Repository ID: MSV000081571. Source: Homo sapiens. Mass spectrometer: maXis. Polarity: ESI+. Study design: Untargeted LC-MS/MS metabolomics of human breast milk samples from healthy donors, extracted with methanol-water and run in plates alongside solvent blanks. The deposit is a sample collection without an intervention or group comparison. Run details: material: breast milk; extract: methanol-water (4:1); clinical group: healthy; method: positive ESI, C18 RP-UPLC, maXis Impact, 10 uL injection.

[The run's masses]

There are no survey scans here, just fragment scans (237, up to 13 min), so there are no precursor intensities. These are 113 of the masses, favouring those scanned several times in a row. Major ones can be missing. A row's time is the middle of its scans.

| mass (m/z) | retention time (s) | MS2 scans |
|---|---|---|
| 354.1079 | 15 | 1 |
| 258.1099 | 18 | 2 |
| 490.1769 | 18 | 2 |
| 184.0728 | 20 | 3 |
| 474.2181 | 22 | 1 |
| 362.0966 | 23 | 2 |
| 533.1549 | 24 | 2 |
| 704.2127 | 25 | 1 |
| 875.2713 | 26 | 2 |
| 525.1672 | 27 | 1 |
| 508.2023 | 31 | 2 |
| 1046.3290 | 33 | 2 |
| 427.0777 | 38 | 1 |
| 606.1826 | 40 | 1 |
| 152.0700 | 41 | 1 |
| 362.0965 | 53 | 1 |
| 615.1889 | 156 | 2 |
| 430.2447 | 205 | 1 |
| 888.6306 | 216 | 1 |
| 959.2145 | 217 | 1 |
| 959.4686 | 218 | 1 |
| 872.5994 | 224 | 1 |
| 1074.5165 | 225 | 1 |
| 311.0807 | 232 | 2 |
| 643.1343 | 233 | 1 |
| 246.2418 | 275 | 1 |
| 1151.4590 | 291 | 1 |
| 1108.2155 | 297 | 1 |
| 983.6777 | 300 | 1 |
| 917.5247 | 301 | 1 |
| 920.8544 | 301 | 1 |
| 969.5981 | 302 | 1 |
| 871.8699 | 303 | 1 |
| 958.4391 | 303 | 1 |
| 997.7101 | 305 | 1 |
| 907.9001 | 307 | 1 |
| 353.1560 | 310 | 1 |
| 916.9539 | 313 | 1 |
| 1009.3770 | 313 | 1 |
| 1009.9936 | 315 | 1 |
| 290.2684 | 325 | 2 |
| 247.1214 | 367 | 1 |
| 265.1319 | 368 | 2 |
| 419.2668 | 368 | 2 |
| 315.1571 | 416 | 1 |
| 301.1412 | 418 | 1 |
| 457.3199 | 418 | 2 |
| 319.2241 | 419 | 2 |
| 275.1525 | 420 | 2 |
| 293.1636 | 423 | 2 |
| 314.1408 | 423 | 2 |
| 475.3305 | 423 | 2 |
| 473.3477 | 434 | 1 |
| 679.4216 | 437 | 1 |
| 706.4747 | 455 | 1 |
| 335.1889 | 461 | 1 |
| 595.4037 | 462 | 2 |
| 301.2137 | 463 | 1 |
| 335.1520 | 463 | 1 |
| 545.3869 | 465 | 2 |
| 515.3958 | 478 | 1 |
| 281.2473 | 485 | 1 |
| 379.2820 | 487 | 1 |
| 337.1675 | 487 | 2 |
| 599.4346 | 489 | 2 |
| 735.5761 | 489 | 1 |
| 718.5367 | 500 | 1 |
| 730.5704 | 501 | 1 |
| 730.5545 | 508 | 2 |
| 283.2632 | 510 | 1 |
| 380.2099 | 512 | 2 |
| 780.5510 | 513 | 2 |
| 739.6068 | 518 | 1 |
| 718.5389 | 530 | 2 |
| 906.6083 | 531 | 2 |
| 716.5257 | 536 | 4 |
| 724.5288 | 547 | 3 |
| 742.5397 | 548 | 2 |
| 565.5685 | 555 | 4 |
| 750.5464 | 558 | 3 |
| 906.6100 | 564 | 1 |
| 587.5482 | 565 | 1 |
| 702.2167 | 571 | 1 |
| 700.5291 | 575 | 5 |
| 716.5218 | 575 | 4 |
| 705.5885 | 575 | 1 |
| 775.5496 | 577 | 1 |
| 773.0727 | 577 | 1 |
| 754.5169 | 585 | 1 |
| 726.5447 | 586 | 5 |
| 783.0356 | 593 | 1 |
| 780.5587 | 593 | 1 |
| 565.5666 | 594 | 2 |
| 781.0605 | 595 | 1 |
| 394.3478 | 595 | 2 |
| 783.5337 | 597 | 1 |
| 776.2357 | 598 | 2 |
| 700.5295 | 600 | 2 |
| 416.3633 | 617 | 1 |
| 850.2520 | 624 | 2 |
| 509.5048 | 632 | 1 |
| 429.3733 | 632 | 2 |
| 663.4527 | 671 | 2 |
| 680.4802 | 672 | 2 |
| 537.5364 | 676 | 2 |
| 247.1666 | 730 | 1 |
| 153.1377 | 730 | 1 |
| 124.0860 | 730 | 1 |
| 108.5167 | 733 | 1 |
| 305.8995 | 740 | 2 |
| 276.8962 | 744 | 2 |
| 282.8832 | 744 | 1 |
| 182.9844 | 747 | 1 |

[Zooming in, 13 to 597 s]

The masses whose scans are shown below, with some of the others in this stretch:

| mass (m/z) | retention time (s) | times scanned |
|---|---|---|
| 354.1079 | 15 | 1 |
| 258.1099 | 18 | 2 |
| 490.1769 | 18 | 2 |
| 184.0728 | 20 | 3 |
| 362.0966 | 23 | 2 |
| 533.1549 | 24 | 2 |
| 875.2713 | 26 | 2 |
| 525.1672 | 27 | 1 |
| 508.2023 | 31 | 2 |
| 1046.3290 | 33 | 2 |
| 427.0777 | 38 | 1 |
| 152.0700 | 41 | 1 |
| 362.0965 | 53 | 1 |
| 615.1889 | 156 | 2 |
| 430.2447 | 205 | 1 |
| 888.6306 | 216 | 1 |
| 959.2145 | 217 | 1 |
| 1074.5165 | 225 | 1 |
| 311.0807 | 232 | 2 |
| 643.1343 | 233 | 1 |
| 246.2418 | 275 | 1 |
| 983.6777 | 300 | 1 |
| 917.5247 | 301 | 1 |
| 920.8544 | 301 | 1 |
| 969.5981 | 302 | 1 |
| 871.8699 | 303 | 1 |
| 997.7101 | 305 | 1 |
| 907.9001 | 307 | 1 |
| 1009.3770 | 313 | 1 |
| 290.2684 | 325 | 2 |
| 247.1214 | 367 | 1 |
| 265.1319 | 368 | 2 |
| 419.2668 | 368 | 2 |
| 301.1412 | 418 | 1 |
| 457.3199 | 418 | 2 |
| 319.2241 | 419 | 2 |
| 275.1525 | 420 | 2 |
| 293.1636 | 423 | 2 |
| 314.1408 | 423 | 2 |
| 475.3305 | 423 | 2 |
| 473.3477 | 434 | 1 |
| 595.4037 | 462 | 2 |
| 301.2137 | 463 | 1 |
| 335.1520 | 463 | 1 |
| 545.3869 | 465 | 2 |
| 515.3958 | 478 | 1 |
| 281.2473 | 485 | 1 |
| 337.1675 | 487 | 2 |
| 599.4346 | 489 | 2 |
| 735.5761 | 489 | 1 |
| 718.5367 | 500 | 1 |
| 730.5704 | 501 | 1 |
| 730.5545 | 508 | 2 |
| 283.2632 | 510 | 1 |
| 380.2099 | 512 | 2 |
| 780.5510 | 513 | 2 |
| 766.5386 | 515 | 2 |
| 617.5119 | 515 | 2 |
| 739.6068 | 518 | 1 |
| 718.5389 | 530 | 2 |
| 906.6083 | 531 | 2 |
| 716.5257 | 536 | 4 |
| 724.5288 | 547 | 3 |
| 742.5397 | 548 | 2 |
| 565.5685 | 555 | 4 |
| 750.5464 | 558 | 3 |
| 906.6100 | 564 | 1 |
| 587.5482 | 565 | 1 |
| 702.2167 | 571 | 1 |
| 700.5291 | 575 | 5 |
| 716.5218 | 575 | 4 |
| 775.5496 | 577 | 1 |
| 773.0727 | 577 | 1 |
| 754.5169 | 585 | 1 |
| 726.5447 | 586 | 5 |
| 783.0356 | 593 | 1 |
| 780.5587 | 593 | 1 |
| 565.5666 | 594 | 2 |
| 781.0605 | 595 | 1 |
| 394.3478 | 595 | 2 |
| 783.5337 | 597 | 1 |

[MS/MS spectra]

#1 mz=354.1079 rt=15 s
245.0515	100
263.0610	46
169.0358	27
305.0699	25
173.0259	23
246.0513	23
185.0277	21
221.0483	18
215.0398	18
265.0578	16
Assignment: Not annotated.

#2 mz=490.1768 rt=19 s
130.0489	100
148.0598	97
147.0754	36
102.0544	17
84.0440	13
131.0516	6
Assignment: Likely magnesium adduct ion: MgC17H30N4O11+.

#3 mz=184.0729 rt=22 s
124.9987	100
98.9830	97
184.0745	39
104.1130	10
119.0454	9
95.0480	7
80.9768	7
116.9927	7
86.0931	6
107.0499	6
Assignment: Composition C5H15NO4P+; not identified further. A better scan would help confirm this.

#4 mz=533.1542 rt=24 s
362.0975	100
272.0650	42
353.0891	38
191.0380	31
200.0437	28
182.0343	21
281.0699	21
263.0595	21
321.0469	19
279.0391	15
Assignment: Precursor loses C6H12O6 to 353.0891. Formula candidates: C20H29N4O11S+ 0.15.

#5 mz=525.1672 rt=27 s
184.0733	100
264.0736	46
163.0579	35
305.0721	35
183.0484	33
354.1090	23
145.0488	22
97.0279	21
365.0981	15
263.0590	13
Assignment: Not annotated.

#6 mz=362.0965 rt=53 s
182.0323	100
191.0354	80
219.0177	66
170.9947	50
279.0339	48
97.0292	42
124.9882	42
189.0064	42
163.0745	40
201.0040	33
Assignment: Precursor loses C6H12O6 to 182.0323. By mass alone: 97.0292 C5H5O2+.

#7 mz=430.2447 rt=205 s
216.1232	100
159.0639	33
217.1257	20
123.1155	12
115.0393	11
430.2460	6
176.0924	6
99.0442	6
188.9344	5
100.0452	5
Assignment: Ion formula probably C21H36NO8+. A better scan would help confirm this.
Assigned peaks: 430.2460 C21H36NO8+ (precursor); 216.1232 C10H18NO4+; 176.0924 C7H14NO4+; 115.0393 C5H7O3+; 99.0442 C5H7O2+

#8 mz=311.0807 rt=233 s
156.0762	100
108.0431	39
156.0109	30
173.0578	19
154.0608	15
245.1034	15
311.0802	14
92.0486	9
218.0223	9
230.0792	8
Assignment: Likely Sulfadimethoxine, COc1cc(NS(=O)(=O)c2ccc(N)cc2)nc(OC)n1 (C12H14N4O4S, [M+H]+). Class: Benzene and substituted derivatives.
Assigned peaks: 311.0802 C12H15N4O4S+ (precursor); 245.1034 C12H13N4O2+ (loss of H2O2S); 218.0223 C6H8N3O4S+ from *S(=O)(=O)Nc1cc(OC)nc(OC)n1; 173.0578 C9H7N3O+•; 156.0762 C6H10N3O2+ from *Nc1cc(OC)nc(OC)n1; 156.0109 C6H6NO2S+ from *S(=O)(=O)c1ccc(N)cc1; 154.0608 C6H8N3O2+ from *Nc1cc(OC)nc(OC)n1; 108.0431 C4H4N4+•; 92.0486 C6H6N+ from *c1ccc(N)cc1
Chance of each structure for C12H14N4O4S [M+H]+: Sulfadimethoxine, COc1cc(NS(=O)(=O)c2ccc(N)cc2)nc(OC)n1: 78%; sulphamoprine, COc1cc(OC)nc(NS(=O)(=O)c2ccc(N)cc2)n1: 9%; Sulfadoxine, COc1ncnc(NS(=O)(=O)c2ccc(N)cc2)c1OC: 5%; other: 8%

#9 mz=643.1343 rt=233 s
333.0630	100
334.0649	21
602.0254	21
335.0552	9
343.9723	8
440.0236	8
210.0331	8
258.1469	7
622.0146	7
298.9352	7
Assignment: Elutes with scan 8, and the two masses fit one molecule, C12H14N4O4S, as [M+H]+ there and [2M+Na]+ here. So this ion is probably C24H28N8NaO8S2+.

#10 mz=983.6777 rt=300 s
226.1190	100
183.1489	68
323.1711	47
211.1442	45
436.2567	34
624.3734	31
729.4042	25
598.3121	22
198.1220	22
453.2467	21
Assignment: Not annotated.

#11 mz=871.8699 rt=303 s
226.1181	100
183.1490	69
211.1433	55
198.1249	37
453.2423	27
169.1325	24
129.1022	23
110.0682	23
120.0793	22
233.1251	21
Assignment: By mass alone: 129.1022 C6H13N2O+.

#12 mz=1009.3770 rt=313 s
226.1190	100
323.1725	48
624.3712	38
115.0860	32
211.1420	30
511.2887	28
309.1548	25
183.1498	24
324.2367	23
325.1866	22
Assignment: By mass alone: 115.0860 C5H11N2O+.

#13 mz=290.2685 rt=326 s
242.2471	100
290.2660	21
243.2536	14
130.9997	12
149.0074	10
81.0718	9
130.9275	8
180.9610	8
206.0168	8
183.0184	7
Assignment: Ion formula probably C16H36NO3+.
Assigned peaks: 290.2660 C16H36NO3+ (precursor); 242.2471 C15H32NO+ (loss of CH4O2)

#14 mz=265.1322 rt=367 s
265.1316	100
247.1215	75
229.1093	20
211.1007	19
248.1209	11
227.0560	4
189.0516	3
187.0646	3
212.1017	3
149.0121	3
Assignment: Precursor loses H2O to 247.1215, 3 H2O to 211.1007.

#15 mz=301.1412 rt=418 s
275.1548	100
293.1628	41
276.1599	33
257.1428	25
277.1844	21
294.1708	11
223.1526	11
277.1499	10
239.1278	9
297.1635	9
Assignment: Composition C16H22NaO4+; not identified further. This ion alone may not settle the call. Much of the strong signal is not assigned to this ion.

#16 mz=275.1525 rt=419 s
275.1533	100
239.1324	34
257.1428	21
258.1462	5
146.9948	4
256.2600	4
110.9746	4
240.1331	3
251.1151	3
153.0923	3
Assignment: Precursor loses H2O to 257.1428, 2 H2O to 239.1324.

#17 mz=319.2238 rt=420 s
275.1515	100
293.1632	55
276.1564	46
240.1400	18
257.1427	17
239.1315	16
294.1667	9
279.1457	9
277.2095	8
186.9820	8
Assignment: Composition C18H32NaO3+; not identified further. This ion alone may not settle the call. Much of the strong signal is not assigned to this ion.

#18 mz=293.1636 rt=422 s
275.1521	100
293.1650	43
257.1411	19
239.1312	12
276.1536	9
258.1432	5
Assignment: Precursor loses H2O to 275.1521, 3 H2O to 239.1312.

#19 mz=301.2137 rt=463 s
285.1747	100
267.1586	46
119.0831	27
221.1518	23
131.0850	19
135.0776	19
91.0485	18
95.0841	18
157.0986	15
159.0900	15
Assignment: Ion formula probably C18H30NaO2+. A better scan would help confirm this. Much of the strong signal is not assigned to this ion.

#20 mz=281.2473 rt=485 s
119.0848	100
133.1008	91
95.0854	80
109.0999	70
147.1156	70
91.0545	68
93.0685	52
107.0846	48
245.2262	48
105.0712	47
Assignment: Composition C18H33O2+; not identified further. A better scan would help confirm this.
Assigned peaks: 245.2262 C18H29+ (loss of 2 H2O); 133.1008 C10H13+; 119.0848 C9H11+; 107.0846 C8H11+ (loss of C10H22O2); 95.0854 C7H11+ (loss of C11H22O2); 91.0545 C7H7+

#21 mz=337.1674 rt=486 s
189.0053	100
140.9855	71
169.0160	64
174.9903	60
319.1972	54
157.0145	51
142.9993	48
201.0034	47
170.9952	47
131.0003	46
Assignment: Likely metal adduct ion.

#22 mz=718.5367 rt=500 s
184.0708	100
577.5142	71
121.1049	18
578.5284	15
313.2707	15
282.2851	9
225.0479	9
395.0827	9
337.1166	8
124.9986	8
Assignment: Composition C39H77NO8P+; not identified further.

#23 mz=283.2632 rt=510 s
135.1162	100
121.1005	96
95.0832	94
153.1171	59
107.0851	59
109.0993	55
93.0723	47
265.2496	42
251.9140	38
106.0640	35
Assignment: Composition C18H35O2+; not identified further. Much of the strong signal is not assigned to this ion.

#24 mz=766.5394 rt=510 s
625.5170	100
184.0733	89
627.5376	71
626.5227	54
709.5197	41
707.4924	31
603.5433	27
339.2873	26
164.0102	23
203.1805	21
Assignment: Composition C43H77NO8P+; not identified further.

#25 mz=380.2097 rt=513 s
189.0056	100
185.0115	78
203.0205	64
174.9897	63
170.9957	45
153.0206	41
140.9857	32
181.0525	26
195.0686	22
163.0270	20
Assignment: Likely metal adduct ion.

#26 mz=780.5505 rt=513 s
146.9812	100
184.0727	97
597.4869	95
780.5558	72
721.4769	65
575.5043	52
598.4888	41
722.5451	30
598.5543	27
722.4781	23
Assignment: Ion formula probably C44H79NO8P+. Class: Glycerophospholipids.
Assigned peaks: 780.5558 C44H79NO8P+ (precursor); 722.5451 C42H77NO6P+ (loss of C2H2O2); 721.4769 C41H70O8P+ (loss of C3H9N); 598.5543 C40H72NO2+ (loss of C4H7O6P); 575.5043 C37H67O4+; 184.0727 C5H15NO4P+

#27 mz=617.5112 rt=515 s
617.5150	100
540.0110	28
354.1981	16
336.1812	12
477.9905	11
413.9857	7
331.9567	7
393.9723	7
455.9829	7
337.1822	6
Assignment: Ion formula probably C37H70NaO5+. A better scan would help confirm this.

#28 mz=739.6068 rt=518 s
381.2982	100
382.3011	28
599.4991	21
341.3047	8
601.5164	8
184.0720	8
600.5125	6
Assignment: Composition C42H84NaO8+; not identified further. A better scan would help confirm this.
Assigned peaks: 601.5164 C39H69O4+; 341.3047 C21H41O3+

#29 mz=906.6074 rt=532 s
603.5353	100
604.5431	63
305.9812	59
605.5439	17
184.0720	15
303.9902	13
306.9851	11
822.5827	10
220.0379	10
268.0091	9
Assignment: Ion formula probably C47H89NO13P+.
Assigned peaks: 822.5827 C43H85NO11P+ (loss of C4H4O2); 604.5431 C35H75NO4P+; 603.5353 C39H71O4+; 268.0091 C10H6NO8+; 220.0379 C7H11NO5P+

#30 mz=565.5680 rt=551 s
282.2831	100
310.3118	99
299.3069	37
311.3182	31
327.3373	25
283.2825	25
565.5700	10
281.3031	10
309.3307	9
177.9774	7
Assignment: Composition C36H73N2O2+; not identified further. A better scan would help confirm this.
Assigned peaks: 565.5700 C36H73N2O2+ (precursor); 327.3373 C20H43N2O+; 310.3118 C20H40NO+; 299.3069 C18H39N2O+

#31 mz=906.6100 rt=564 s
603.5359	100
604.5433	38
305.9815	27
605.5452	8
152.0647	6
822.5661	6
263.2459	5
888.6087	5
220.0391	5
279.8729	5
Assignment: Tentatively CCCCCC=CCC=CCCCCCCCC(=O)OC(COC(=O)CCCCCCCCCCCCCCCCC)COP(=O)(O)OCCNCC1(O)OCC(O)C(O)C1O or a related isomer (C47H88NO13P, [M+H]+).
Assigned peaks: 822.5661 C46H81NO9P+; 604.5433 C35H75NO4P+; 603.5359 C39H71O4+
Chance of each structure for C47H88NO13P [M+H]+: CCCCCC=CCC=CCCCCCCCC(=O)OC(COC(=O)CCCCCCCCCCCCCCCCC)COP(=O)(O)OCCNCC1(O)OCC(O)C(O)C1O: 29%; other: 71%

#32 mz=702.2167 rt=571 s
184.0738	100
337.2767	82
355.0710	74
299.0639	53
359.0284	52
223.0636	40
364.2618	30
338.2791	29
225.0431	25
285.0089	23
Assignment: Likely siloxane background ion.

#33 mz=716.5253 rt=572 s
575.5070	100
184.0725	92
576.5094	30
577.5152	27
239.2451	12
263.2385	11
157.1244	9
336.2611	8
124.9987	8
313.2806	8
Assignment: Composition C39H75NO8P+; not identified further. A better scan would help confirm this.

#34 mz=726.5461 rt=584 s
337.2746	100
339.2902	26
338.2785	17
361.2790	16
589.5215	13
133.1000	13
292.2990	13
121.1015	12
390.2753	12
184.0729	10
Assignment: Ion formula probably C41H77NO7P+.
Assigned peaks: 589.5215 C38H69O4+ (loss of C3H8NO3P); 390.2753 C20H41NO4P+; 339.2902 C21H39O3+; 337.2746 C21H37O3+; 292.2990 C20H38N+; 184.0729 C5H15NO4P+; 121.1015 C9H13+

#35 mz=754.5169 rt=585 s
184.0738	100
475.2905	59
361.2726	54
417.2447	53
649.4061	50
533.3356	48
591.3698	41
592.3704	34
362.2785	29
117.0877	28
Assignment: Unassigned.

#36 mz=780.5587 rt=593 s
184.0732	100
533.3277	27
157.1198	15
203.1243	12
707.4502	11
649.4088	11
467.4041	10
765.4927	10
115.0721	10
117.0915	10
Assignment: By mass alone: 117.0915 C6H13O2+.

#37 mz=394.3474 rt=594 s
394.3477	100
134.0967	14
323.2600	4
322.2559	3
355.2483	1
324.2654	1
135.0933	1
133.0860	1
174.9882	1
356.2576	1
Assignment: Tentatively DODPA, CC(C)(C)CC(C)(C)c1ccc(Nc2ccc(C(C)(C)CC(C)(C)C)cc2)cc1 or a related isomer (C28H43N, [M+H]+). A better scan would help confirm this.
Assigned peaks: 394.3477 C28H44N+ (precursor); 323.2600 C23H33N+•; 134.0967 C9H12N+
Chance of each structure for C28H43N [M+H]+: DODPA, CC(C)(C)CC(C)(C)c1ccc(Nc2ccc(C(C)(C)CC(C)(C)C)cc2)cc1: 43%; CCC(C)CC(C)(C)c1ccc(Nc2ccc(C(C)(C)CC(C)(C)C)cc2)cc1: 6%; other: 51%

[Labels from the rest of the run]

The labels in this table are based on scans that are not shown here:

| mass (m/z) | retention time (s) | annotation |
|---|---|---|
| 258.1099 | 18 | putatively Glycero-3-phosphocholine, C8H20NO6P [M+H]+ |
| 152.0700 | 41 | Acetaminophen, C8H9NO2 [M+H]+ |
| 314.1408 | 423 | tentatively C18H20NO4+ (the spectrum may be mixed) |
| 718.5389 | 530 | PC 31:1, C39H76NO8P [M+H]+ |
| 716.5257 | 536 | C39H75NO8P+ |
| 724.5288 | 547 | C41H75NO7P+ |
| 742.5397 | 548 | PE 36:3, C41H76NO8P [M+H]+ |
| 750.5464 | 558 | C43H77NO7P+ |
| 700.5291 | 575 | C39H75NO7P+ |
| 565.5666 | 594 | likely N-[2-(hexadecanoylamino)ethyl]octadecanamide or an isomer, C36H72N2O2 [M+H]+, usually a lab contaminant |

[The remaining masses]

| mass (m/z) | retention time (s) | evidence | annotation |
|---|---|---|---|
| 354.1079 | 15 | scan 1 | unassigned |
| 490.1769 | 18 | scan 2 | probably a magnesium adduct ion |
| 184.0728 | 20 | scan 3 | probably C5H15NO4P+ |
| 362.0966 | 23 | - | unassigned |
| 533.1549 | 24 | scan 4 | unassigned |
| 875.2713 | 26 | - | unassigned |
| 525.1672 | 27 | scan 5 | unassigned |
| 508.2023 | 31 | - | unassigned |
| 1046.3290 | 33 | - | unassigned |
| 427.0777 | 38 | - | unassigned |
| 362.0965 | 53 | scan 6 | unassigned |
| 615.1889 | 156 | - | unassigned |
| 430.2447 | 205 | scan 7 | tentatively C21H36NO8+ |
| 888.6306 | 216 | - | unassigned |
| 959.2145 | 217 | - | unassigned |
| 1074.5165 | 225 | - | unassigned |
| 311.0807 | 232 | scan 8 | likely Sulfadimethoxine, C12H14N4O4S [M+H]+, often an added standard |
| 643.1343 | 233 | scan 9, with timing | probably [2M+Na]+ of the molecule that gives 311.0807 (likely Sulfadimethoxine), often an added standard |
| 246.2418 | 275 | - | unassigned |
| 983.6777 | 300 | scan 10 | unassigned |
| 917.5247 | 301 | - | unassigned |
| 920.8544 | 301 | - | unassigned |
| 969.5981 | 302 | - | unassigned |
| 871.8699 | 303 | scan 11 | unassigned |
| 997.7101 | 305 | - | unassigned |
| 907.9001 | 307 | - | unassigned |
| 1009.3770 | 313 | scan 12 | unassigned |
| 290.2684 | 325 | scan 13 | tentatively C16H36NO3+ |
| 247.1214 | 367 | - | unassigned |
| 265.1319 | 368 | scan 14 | unassigned |
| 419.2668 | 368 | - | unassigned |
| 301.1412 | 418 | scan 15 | probably C16H22NaO4+ (the spectrum may be mixed) |
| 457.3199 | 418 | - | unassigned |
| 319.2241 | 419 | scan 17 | probably C18H32NaO3+ (the spectrum may be mixed) |
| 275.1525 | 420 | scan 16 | unassigned |
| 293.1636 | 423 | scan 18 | unassigned |
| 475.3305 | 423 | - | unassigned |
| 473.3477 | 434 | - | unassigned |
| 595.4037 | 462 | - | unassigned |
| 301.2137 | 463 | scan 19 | tentatively C18H30NaO2+ (the spectrum may be mixed) |
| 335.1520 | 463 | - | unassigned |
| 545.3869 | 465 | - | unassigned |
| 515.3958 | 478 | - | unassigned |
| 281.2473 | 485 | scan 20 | probably C18H33O2+ |
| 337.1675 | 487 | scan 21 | probably a metal adduct ion |
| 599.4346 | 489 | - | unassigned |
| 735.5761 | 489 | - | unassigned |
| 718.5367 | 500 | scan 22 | probably C39H77NO8P+ |
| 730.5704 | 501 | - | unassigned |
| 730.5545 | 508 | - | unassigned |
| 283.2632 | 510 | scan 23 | probably C18H35O2+ (the spectrum may be mixed) |
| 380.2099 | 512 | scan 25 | probably a metal adduct ion |
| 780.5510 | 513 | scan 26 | tentatively C44H79NO8P+ |
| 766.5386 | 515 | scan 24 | probably C43H77NO8P+ |
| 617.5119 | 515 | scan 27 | tentatively C37H70NaO5+ |
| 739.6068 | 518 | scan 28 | probably C42H84NaO8+ |
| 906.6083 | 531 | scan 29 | tentatively C47H89NO13P+ |
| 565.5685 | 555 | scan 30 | probably C36H73N2O2+ |
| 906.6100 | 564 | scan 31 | tentatively CCCCCC=CCC=CCCCCCCCC(=O)OC(COC(=O)CCCCCCCCCCCCCCCCC)COP(=O)(O)OCCNCC1(O)OCC(O)C(O)C1O or an isomer, C47H88NO13P [M+H]+ |
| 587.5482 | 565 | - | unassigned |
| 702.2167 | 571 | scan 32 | probably a siloxane background ion |
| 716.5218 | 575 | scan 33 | probably C39H75NO8P+ |
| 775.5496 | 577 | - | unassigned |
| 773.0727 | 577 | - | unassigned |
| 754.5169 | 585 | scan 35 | unassigned |
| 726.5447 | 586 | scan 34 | tentatively C41H77NO7P+ |
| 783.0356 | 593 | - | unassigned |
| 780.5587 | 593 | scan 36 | unassigned |
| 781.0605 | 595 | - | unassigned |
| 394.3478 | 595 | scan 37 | tentatively DODPA or an isomer, C28H43N [M+H]+, usually a lab contaminant |
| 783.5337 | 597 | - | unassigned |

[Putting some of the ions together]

- At 232 s, 2 masses probably come from one molecule, likely Sulfadimethoxine (C12H14N4O4S), often an added standard: 311.0807 [M+H]+ and 643.1343 [2M+Na]+.